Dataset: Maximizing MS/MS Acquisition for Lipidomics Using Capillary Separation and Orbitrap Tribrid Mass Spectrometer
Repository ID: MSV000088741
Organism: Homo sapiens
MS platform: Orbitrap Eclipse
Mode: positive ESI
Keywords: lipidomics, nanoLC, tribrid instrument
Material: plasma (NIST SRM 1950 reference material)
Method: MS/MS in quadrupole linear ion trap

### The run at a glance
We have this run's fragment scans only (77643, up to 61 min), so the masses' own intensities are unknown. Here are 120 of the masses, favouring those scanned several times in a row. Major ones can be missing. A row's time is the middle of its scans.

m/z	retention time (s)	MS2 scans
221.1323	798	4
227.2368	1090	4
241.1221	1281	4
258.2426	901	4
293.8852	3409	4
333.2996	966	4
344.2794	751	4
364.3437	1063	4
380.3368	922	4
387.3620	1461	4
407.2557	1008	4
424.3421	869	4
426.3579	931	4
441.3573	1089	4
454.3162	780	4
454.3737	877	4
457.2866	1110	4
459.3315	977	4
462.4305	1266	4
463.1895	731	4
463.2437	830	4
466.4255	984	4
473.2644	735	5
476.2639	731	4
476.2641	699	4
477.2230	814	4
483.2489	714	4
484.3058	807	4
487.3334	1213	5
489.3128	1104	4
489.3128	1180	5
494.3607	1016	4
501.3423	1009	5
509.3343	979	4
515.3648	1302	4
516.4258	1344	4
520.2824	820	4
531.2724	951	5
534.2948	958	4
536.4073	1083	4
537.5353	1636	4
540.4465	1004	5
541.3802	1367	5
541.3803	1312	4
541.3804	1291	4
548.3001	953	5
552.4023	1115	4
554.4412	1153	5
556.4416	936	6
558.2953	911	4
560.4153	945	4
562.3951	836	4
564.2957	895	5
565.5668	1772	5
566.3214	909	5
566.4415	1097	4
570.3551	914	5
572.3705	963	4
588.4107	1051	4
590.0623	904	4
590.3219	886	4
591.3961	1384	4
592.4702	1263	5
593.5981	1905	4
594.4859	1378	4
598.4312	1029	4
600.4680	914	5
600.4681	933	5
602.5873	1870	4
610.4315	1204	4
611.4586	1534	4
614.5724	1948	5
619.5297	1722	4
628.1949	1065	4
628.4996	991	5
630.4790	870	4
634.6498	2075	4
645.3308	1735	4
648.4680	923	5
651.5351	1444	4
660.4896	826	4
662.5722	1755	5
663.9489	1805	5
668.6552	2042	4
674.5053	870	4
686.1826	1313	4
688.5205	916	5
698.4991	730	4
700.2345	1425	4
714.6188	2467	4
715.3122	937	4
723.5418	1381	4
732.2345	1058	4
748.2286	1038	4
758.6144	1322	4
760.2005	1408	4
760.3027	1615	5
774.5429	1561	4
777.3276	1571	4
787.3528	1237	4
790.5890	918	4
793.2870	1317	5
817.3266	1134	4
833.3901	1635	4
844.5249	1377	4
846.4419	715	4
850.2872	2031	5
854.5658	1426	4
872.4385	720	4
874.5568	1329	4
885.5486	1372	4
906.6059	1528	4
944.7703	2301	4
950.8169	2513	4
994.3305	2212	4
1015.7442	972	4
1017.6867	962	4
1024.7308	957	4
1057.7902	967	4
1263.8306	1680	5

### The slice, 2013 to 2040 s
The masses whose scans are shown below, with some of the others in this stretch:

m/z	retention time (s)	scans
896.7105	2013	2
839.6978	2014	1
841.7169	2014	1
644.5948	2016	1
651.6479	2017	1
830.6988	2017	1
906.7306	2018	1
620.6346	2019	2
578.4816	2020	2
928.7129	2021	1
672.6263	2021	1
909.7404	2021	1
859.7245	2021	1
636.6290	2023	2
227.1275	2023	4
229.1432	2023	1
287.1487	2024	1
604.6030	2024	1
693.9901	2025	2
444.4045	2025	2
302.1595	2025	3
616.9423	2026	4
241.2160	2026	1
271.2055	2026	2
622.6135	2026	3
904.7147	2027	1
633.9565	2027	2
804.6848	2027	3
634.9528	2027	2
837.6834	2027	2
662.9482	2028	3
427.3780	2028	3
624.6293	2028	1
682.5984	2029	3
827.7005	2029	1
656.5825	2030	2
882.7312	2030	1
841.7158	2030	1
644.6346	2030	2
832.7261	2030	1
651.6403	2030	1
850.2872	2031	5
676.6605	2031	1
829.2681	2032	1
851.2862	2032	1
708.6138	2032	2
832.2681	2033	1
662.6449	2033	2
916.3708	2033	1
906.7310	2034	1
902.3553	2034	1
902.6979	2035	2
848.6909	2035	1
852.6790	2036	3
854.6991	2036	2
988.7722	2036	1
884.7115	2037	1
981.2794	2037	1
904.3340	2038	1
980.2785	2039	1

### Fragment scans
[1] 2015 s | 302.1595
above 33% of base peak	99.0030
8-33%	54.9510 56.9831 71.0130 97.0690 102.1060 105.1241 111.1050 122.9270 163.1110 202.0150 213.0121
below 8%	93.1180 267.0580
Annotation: No annotation.

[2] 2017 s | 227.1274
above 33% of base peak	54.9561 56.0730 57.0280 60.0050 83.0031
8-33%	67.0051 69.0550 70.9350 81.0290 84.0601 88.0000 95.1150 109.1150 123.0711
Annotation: Ion formula probably C12H19O4+. This scan alone may not settle the call. Much of the strong signal is not assigned to this ion.

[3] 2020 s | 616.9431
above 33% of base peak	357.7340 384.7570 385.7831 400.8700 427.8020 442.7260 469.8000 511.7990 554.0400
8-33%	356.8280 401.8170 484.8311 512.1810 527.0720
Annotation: Likely inorganic or metal-containing ion. (p = 0.65)

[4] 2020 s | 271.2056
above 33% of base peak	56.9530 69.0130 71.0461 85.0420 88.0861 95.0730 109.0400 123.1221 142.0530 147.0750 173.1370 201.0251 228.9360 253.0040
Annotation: No confident match or formula.

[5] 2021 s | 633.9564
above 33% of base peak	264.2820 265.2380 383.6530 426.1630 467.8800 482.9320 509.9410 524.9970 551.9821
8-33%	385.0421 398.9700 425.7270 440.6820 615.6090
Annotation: Likely inorganic or metal-containing ion. (p = 0.65)

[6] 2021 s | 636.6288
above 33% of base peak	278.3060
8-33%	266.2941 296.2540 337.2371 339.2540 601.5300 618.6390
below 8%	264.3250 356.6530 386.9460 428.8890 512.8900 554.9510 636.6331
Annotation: Composition C41H82NO3+; not identified further. This scan alone may not settle the call. Much of the strong signal is not assigned to this ion.

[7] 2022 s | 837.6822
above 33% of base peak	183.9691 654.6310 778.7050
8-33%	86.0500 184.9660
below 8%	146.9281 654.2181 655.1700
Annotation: Composition C47H95N2NaO6P+; not identified further. This scan alone may not settle the call.

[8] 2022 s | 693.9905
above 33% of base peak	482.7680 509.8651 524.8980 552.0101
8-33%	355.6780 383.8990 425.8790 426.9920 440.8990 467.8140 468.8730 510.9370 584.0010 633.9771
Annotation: Likely inorganic or metal-containing ion. (p = 0.65)

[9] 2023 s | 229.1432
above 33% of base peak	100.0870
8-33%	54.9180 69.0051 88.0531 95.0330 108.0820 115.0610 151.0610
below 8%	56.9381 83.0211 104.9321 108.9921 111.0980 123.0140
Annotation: Not annotated.

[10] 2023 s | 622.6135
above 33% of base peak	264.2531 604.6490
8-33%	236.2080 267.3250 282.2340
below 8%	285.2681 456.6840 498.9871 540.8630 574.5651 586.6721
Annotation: Ion formula probably C40H80NO3+. This scan alone may not settle the call. Much of the strong signal is not assigned to this ion.

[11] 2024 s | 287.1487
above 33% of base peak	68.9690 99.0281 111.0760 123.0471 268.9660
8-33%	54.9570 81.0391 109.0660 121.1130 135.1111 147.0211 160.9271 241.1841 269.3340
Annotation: Not annotated.

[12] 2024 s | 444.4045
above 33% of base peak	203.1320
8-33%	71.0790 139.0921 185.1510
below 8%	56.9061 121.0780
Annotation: Composition C26H54NO4+; not identified further. This scan alone may not settle the call.

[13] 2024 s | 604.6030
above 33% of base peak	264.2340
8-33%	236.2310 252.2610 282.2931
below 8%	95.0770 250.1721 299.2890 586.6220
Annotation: Ion formula probably C40H78NO2+. This scan alone may not settle the call.

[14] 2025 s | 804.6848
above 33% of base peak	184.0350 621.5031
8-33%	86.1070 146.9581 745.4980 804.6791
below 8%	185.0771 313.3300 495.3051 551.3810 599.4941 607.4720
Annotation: Ion formula probably C46H95NO7P+. This scan alone may not settle the call.

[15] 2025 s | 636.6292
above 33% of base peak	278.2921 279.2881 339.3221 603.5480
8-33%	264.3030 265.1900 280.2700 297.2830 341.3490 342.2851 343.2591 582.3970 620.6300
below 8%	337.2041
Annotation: Ion formula probably C41H82NO3+. Much of the strong signal is not assigned to this ion.

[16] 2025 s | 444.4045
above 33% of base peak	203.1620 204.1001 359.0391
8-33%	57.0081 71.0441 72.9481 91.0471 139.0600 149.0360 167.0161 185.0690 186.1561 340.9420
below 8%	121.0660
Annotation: Composition C26H54NO4+; not identified further. This scan alone may not settle the call. Much of the strong signal is not assigned to this ion.

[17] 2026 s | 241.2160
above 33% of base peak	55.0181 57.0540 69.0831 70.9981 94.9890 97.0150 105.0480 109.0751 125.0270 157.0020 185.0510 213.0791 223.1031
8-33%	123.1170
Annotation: Ion formula probably C15H29O2+. Much of the strong signal is not assigned to this ion.

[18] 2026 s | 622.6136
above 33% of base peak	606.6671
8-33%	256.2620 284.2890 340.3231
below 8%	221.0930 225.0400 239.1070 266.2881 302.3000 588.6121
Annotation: Ion formula probably C40H80NO3+. Much of the strong signal is not assigned to this ion.

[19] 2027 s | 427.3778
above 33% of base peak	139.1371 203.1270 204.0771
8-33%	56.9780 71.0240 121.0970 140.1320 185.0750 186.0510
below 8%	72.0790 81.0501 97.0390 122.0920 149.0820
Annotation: C26H51O4+; most likely C26H50O4 as [M+H]+. No structure assigned.

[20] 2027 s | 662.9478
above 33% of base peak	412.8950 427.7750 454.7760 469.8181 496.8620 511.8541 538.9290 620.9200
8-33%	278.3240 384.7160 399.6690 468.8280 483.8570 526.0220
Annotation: Likely inorganic or metal-containing ion. (p = 0.65)

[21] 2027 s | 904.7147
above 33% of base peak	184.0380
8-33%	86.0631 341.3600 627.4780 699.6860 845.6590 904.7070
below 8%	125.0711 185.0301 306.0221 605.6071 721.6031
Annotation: [M+Na]+ of PC O-44:3, C52H100NO7P. This ion alone may not settle the call. (p = 0.91).
Fragment ions:
904.7070 C52H100NNaO7P+ (precursor)
845.6590 C49H93NNaO6P+•
184.0380 C11H6NO2+

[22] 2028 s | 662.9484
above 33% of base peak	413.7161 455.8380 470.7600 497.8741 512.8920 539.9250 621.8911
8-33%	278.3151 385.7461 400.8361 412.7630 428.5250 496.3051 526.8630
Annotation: Likely inorganic or metal-containing ion. (p = 0.65)

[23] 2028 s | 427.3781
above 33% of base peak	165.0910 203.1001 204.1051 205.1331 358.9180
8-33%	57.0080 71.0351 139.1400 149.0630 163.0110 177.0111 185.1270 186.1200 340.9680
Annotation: Ion formula probably C26H51O4+. Much of the strong signal is not assigned to this ion.

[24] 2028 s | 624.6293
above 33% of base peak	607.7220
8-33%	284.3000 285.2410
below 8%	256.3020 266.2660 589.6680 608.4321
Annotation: Composition C40H82NO3+; not identified further. This scan alone may not settle the call. Much of the strong signal is not assigned to this ion.

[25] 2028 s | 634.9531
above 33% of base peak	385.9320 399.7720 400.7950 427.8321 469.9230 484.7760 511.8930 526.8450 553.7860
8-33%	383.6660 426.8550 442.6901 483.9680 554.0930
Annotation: Likely inorganic or metal-containing ion. (p = 0.65)

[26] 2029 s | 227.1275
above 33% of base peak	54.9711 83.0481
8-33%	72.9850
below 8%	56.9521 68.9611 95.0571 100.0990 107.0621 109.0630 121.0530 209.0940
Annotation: Composition C12H19O4+; not identified further. This scan alone may not settle the call. Much of the strong signal is not assigned to this ion.

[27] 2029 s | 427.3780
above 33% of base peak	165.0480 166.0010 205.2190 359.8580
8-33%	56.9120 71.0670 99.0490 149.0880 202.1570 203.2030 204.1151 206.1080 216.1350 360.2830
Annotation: Ion formula probably C26H51O4+. This scan alone may not settle the call. Much of the strong signal is not assigned to this ion.

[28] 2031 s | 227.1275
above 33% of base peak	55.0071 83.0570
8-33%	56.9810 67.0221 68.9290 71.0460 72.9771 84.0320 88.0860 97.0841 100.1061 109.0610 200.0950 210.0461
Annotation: Composition C12H19O4+; not identified further. This scan alone may not settle the call. Much of the strong signal is not assigned to this ion.

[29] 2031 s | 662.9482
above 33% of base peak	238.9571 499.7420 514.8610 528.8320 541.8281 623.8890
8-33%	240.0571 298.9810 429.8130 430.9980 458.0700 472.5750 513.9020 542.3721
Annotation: Likely inorganic or metal-containing ion. This scan alone may not settle the call. (p = 0.78)

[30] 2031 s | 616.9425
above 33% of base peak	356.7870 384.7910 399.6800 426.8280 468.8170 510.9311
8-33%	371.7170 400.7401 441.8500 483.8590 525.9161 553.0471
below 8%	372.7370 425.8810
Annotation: Likely inorganic or metal-containing ion. (p = 0.65)

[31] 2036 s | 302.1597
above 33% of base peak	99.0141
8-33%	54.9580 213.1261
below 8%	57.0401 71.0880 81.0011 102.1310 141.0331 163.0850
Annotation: Composition C14H24NO6+; not identified further. This scan alone may not settle the call. Much of the strong signal is not assigned to this ion.

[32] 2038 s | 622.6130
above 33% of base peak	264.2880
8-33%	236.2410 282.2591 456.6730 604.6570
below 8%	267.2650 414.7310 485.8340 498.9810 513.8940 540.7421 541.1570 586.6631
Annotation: Ion formula probably C40H80NO3+. Much of the strong signal is not assigned to this ion.

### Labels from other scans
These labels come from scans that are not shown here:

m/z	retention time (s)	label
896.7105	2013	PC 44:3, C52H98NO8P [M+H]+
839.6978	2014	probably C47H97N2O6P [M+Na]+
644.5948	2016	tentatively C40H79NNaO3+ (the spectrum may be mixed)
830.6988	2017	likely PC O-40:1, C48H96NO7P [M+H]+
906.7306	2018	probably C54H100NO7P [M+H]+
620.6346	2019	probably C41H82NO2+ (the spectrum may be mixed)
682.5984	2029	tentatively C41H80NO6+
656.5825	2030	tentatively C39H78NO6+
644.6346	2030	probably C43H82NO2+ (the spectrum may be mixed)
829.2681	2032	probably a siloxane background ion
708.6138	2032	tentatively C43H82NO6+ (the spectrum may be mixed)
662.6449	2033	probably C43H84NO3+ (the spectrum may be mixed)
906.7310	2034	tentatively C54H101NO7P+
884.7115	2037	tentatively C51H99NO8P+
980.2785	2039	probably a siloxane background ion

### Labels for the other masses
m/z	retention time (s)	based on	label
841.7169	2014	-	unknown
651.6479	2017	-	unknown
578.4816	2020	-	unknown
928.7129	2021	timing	probably [M+Na]+ of the molecule that gives 906.7306 (C54H100NO7P)
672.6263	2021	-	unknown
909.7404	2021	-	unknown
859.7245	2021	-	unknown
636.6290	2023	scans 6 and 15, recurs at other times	probably C41H82NO3+ (the spectrum may be mixed) (perhaps background, or a peak's tail)
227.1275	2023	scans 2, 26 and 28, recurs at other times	tentatively C12H19O4+ (the spectrum may be mixed) (perhaps background, or a peak's tail)
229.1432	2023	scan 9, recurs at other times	unknown (perhaps background, or a peak's tail)
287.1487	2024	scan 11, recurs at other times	unknown (perhaps background, or a peak's tail)
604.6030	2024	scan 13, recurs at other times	tentatively C40H78NO2+ (perhaps background, or a peak's tail)
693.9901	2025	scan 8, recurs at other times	probably an inorganic or metal-containing ion (perhaps background, or a peak's tail)
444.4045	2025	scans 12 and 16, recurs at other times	probably C26H54NO4+ (perhaps background, or a peak's tail)
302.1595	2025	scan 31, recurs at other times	probably C14H24NO6+ (the spectrum may be mixed) (perhaps background, or a peak's tail)
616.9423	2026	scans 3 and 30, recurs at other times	probably an inorganic or metal-containing ion (perhaps background, or a peak's tail)
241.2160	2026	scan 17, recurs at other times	tentatively C15H29O2+ (the spectrum may be mixed) (perhaps background, or a peak's tail)
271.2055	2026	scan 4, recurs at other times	unknown (perhaps background, or a peak's tail)
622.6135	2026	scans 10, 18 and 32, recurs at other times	tentatively C40H80NO3+ (the spectrum may be mixed) (perhaps background, or a peak's tail)
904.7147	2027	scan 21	likely PC O-44:3, C52H100NO7P [M+Na]+
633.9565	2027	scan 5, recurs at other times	probably an inorganic or metal-containing ion (perhaps background, or a peak's tail)
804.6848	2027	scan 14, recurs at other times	tentatively C46H95NO7P+ (perhaps background, or a peak's tail)
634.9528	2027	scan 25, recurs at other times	probably an inorganic or metal-containing ion (perhaps background, or a peak's tail)
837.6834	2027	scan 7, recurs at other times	probably C47H95N2NaO6P+ (perhaps background, or a peak's tail)
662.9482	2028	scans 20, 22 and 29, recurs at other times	probably an inorganic or metal-containing ion (perhaps background, or a peak's tail)
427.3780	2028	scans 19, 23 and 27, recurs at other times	probably C26H50O4 [M+H]+ (perhaps background, or a peak's tail)
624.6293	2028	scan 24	probably C40H82NO3+ (the spectrum may be mixed)
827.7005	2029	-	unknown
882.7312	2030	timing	probably [M+H]+ of the molecule that gives 904.7147 (likely PC O-44:3)
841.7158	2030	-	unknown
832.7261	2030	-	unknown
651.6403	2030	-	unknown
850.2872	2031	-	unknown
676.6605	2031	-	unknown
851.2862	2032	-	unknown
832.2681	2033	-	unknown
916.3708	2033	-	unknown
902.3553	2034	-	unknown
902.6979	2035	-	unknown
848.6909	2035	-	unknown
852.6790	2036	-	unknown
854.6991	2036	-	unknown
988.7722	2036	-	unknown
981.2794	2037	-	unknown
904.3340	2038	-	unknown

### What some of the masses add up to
- At 2018 s, 2 masses probably come from one molecule, C54H100NO7P: 906.7306 [M+H]+ and 928.7129 [M+Na]+.
- At 2027 s, 2 masses probably come from one molecule, likely PC O-44:3 (C52H100NO7P): 904.7147 [M+Na]+ and 882.7312 [M+H]+.